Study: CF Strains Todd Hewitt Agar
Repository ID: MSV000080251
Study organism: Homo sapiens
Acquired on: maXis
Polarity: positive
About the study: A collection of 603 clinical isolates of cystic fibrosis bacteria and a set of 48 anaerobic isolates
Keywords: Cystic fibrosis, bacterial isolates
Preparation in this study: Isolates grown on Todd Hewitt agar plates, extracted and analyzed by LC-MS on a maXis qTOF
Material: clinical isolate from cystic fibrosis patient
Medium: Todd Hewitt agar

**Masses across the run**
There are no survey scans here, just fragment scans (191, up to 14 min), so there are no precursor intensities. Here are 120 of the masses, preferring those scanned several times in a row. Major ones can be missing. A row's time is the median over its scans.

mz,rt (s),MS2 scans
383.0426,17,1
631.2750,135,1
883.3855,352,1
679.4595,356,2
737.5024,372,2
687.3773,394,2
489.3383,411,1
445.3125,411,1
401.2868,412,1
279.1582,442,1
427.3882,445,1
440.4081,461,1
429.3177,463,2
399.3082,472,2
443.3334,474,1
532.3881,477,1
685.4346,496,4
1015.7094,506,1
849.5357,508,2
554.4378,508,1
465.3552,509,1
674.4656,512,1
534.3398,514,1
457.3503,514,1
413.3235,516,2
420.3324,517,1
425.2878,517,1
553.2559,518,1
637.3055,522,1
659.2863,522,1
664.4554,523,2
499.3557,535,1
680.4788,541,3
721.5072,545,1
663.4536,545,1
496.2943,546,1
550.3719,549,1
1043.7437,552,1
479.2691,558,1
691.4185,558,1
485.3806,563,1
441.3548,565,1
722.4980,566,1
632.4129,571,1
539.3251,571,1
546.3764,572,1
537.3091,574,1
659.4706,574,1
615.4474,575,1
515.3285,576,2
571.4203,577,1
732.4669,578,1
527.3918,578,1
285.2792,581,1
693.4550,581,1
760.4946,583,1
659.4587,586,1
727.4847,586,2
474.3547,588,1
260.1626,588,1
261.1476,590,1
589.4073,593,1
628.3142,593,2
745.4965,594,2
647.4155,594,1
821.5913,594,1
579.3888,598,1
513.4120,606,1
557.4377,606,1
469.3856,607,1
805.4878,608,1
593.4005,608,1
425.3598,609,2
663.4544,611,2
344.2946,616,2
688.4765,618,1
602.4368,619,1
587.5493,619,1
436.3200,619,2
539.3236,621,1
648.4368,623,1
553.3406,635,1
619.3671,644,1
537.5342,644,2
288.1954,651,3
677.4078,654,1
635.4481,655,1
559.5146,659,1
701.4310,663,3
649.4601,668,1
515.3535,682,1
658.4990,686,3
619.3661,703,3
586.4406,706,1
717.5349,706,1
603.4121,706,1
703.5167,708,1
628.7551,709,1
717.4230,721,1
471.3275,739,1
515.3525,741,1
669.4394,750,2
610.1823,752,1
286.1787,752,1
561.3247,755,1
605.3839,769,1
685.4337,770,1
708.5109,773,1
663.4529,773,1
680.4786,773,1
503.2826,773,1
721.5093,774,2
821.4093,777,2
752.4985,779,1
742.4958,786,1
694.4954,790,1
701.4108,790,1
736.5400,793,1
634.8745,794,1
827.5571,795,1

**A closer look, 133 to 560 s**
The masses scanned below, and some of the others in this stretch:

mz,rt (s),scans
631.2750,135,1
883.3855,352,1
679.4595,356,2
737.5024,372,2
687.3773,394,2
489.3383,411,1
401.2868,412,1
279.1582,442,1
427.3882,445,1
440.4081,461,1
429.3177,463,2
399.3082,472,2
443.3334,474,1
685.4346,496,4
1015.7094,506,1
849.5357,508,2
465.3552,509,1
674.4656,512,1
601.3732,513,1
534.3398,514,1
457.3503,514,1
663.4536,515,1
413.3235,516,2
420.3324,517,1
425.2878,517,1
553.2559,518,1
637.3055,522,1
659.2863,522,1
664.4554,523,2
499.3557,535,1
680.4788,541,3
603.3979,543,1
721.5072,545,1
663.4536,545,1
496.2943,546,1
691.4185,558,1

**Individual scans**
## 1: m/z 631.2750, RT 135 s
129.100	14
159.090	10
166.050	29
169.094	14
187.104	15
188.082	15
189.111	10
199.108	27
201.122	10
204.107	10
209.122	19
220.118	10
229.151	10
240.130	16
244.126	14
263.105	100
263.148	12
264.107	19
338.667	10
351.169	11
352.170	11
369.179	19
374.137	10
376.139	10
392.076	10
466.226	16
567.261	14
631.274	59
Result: Tentative composition C26H43N6O10S+. A better scan would help confirm this. (p = 0.65).
Fragment ions:
- 631.274 precursor
- 392.076 C13H18N3O9S+
- 351.169 C13H27N4O5S+
- 244.126 C5H18N5O6+
- 240.130 C6H18N5O5+
- 204.107 C6H14N5O3+
- 201.122 C9H17N2O3+
- 199.108 C9H15N2O3+
- 189.111 C9H17O4+
- 188.082 C10H10N3O+
- 166.050 C8H8NO3+
Structure candidates for C26H42N6O10S [M+H]+, most likely first:
- CS(=O)CCC(NC(=O)C1CCCN1C(=O)C(CCC(=O)O)NC(=O)C(CCCCN)NC(=O)C1CCC(=O)N1)C(=O)O (in silico), p=0.12
- none of these, p=0.88

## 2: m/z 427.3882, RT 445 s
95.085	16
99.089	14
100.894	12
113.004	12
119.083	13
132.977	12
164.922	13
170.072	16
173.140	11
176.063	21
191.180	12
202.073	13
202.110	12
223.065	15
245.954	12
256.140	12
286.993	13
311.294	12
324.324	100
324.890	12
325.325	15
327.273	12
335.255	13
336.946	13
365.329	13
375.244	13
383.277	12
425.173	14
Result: Tentative composition C25H51N2O3+.

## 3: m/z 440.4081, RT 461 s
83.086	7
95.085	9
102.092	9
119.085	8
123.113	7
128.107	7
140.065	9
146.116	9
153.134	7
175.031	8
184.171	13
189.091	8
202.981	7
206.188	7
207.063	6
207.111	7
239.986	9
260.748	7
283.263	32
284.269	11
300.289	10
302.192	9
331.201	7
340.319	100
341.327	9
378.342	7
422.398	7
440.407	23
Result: Tentative composition C27H54NO3+. (p = 0.58).
Fragment ions:
- 440.407 precursor
- 422.398 C27H52NO2+ loss of H2O
- 340.319 C21H42NO2+
- 300.289 C18H38NO2+
- 283.263 C18H35O2+
- 206.188 C14H24N+
- 146.116 C7H16NO2+
- 128.107 C7H14NO+
- 119.085 C9H11+
- 102.092 C5H12NO+
- 95.085 C7H11+
- 83.086 C6H11+

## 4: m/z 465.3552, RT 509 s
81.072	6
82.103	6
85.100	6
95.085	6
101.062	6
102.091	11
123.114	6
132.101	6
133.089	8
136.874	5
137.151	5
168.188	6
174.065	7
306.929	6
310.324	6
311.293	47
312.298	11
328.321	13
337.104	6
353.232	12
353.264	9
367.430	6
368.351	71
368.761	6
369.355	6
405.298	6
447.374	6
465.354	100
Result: Low-mass fragments fit 95.085 C7H11+, 85.100 C6H13+. Formula: undetermined. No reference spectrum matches.

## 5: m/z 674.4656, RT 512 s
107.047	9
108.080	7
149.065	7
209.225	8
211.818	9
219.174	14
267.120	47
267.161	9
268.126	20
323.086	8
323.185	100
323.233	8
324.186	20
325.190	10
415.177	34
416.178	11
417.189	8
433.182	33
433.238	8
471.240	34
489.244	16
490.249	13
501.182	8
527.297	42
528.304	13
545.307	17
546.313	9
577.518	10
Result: Tentative composition C39H64NO8+. Another ion of the same compound would help confirm this. (p = 0.67).
Fragment ions:
- 545.307 C31H45O8+
- 489.244 C27H37O8+
- 433.182 C23H29O8+
- 417.189 C23H29O7+
- 323.185 C18H27O5+
- 267.120 C14H19O5+
- 219.174 C15H23O+
- 209.225 C15H29+

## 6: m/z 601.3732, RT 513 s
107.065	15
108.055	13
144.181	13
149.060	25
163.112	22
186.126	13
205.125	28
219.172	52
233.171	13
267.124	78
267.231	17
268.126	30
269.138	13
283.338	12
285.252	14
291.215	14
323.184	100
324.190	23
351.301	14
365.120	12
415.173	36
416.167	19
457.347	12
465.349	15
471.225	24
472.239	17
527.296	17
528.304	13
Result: Tentative composition C35H53O8+. (p = 0.58).
Fragment ions:
- 527.296 C31H43O7+ loss of C4H10O
- 415.173 C23H27O7+
- 365.120 C18H21O8+
- 351.301 C26H39+
- 323.184 C18H27O5+
- 291.215 C15H31O5+
- 269.138 C14H21O5+
- 267.231 C17H31O2+
- 219.172 C15H23O+
- 163.112 C11H15O+
- 149.060 C9H9O2+

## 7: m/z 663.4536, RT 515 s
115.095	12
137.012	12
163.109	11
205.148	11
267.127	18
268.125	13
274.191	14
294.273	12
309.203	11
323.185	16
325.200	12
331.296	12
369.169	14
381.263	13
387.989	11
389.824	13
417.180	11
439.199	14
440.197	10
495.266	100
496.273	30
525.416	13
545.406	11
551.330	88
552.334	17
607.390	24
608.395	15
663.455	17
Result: C42H64O4P+; most likely C42H63O4P as [M+H]+. No structure assigned. (p = 0.83). Class: Organic phosphoric acids and derivatives.
Fragment ions:
- 663.455 precursor
- 607.390 C38H56O4P+ loss of C4H8
- 551.330 C34H48O4P+
- 545.406 C34H58O3P+
- 495.266 C30H40O4P+
- 439.199 C26H32O4P+
- 331.296 C23H39O+
Structure candidates for C42H63O4P [M+H]+, most likely first:
- Tris(2,4-di-tert-butylphenyl)phosphate, CC(C)(C)c1ccc(OP(=O)(Oc2ccc(C(C)(C)C)cc2C(C)(C)C)Oc2ccc(C(C)(C)C)cc2C(C)(C)C)c(C(C)(C)C)c1, p=0.43
- tris(2,6-ditert-butylphenyl) phosphate, CC(C)(C)c1cccc(C(C)(C)C)c1OP(=O)(Oc1c(C(C)(C)C)cccc1C(C)(C)C)Oc1c(C(C)(C)C)cccc1C(C)(C)C, p=0.09
- tris(2,5-ditert-butylphenyl) phosphate, CC(C)(C)c1ccc(C(C)(C)C)c(OP(=O)(Oc2cc(C(C)(C)C)ccc2C(C)(C)C)Oc2cc(C(C)(C)C)ccc2C(C)(C)C)c1, p=0.06
- tris(2,3-ditert-butylphenyl) phosphate, CC(C)(C)c1cccc(OP(=O)(Oc2cccc(C(C)(C)C)c2C(C)(C)C)Oc2cccc(C(C)(C)C)c2C(C)(C)C)c1C(C)(C)C, p=0.04
- none of these, p=0.38

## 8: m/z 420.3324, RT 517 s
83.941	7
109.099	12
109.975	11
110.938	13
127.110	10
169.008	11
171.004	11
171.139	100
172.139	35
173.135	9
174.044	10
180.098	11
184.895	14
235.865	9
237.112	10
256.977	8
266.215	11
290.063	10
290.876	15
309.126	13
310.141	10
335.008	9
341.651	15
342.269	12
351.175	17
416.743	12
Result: Tentative composition C22H46NO6+. Some main peaks are unassigned, so the spectrum may be mixed.

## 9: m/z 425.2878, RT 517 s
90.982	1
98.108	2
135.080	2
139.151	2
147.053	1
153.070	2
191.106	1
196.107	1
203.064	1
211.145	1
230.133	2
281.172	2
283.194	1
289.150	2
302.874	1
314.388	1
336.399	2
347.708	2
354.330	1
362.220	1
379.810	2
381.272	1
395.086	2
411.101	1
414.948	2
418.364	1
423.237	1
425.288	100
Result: Tentative composition C22H42NaO6+. A better scan would help confirm this.

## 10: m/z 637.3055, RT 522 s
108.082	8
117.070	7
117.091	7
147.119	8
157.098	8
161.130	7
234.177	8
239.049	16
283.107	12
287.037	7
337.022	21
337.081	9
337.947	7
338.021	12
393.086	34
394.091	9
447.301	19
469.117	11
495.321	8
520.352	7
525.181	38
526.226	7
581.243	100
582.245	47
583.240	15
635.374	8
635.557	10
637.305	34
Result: Tentative composition C23H46N6NaO13+. A better scan would help confirm this. (p = 0.76).
Fragment ions:
- 637.305 precursor
- 526.226 C20H36N3O13+
- 117.091 C6H13O2+
- 117.070 C9H9+

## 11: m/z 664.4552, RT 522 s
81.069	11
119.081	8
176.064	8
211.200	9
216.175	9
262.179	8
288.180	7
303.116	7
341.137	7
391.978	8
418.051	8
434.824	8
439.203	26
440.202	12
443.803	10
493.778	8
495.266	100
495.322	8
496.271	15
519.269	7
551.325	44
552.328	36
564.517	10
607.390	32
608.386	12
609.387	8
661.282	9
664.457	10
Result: Tentative composition C42H64O4P+. The selected precursor is its M+1 isotope peak. (p = 0.68)

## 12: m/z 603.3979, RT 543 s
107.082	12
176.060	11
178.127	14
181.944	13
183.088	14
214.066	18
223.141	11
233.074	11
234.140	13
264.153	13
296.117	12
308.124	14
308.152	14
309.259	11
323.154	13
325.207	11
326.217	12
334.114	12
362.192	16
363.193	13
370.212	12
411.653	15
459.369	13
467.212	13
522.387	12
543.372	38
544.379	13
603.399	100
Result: Precursor loses C2H4O2 to 543.372. Formula: undetermined. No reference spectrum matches.

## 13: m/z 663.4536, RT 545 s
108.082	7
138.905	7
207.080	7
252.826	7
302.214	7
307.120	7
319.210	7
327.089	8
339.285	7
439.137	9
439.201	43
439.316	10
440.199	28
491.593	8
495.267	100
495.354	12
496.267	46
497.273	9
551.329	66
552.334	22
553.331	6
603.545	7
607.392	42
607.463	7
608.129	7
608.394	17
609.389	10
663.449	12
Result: [M+H]+ of C42H63O4P; best candidate, uncertain: Tris(2,4-di-tert-butylphenyl)phosphate, CC(C)(C)c1ccc(OP(=O)(Oc2ccc(C(C)(C)C)cc2C(C)(C)C)Oc2ccc(C(C)(C)C)cc2C(C)(C)C)c(C(C)(C)C)c1. (p = 0.56). Class: Organic phosphoric acids and derivatives.
Fragment ions:
- 663.449 precursor
- 607.392 C38H56O4P+ loss of C4H8
- 551.329 C34H48O4P+
- 495.354 C29H52O4P+
- 495.267 C30H40O4P+
- 439.201 C26H32O4P+
- 207.080 C15H11O+
Structure candidates for C42H63O4P [M+H]+, most likely first:
- Tris(2,4-di-tert-butylphenyl)phosphate, CC(C)(C)c1ccc(OP(=O)(Oc2ccc(C(C)(C)C)cc2C(C)(C)C)Oc2ccc(C(C)(C)C)cc2C(C)(C)C)c(C(C)(C)C)c1, p=0.56
- none of these, p=0.44

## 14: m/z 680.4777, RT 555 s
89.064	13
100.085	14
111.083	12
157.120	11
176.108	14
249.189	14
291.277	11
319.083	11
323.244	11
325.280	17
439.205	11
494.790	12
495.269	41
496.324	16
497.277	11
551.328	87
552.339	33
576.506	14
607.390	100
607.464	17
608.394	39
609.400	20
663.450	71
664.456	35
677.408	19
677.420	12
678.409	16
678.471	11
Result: Appears at about the same time as scan 13, and the two masses fit one molecule, C42H63O4P, as [M+H]+ there and [M+NH4]+ here. [M+NH4]+ of C42H63O4P; best candidate, uncertain: Tris(2,4-di-tert-butylphenyl)phosphate, CC(C)(C)c1ccc(OP(=O)(Oc2ccc(C(C)(C)C)cc2C(C)(C)C)Oc2ccc(C(C)(C)C)cc2C(C)(C)C)c(C(C)(C)C)c1. (p = 0.60).
Fragment ions:
- 663.450 C42H64O4P+ loss of NH3
- 609.400 C38H58O4P+ loss of C4H9N
- 607.390 C38H56O4P+ loss of C4H11N
- 551.328 C34H48O4P+
- 497.277 C30H42O4P+
- 439.205 C26H32O4P+
Structure candidates for C42H63O4P [M+NH4]+, most likely first:
- Tris(2,4-di-tert-butylphenyl)phosphate, CC(C)(C)c1ccc(OP(=O)(Oc2ccc(C(C)(C)C)cc2C(C)(C)C)Oc2ccc(C(C)(C)C)cc2C(C)(C)C)c(C(C)(C)C)c1, p=0.60
- none of these, p=0.40

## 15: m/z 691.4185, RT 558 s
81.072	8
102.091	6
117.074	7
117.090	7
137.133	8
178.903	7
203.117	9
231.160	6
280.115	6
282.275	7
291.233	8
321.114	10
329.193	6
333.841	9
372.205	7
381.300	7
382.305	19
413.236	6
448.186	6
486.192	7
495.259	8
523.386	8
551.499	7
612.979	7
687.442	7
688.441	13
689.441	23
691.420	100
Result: Composition C40H60NaO8+; not identified further. Another ion of the same compound would help confirm this.

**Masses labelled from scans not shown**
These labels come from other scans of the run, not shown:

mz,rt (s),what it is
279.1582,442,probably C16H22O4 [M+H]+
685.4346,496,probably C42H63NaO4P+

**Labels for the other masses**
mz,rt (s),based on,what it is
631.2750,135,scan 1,tentatively C26H43N6O10S+
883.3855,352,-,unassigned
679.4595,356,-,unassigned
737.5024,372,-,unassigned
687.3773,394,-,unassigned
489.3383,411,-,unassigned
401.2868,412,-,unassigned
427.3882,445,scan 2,tentatively C25H51N2O3+
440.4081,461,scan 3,tentatively C27H54NO3+
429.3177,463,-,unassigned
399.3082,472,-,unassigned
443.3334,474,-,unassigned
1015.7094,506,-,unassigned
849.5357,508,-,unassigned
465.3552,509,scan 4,unassigned
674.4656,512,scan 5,tentatively C39H64NO8+
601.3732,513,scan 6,tentatively C35H53O8+
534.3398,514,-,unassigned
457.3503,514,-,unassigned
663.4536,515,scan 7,probably C42H63O4P [M+H]+
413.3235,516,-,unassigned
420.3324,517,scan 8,tentatively C22H46NO6+ (the spectrum may be mixed)
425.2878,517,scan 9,tentatively C22H42NaO6+
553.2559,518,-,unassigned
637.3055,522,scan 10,tentatively C23H46N6NaO13+
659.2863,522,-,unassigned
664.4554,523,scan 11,perhaps an isotope peak of C42H64O4P+
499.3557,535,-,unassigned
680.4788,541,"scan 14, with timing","probably [M+NH4]+ of the molecule that gives 663.4536 (tentatively Tris(2,4-di-tert-butylphenyl)phosphate), usually a lab contaminant"
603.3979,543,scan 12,unassigned
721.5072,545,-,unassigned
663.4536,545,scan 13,"tentatively Tris(2,4-di-tert-butylphenyl)phosphate, C42H63O4P [M+H]+, usually a lab contaminant"
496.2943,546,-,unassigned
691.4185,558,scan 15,probably C40H60NaO8+

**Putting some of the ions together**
- At 545 s, 2 masses probably come from one molecule, tentatively Tris(2,4-di-tert-butylphenyl)phosphate (C42H63O4P), usually a lab contaminant: 663.4536 [M+H]+ and 680.4788 [M+NH4]+.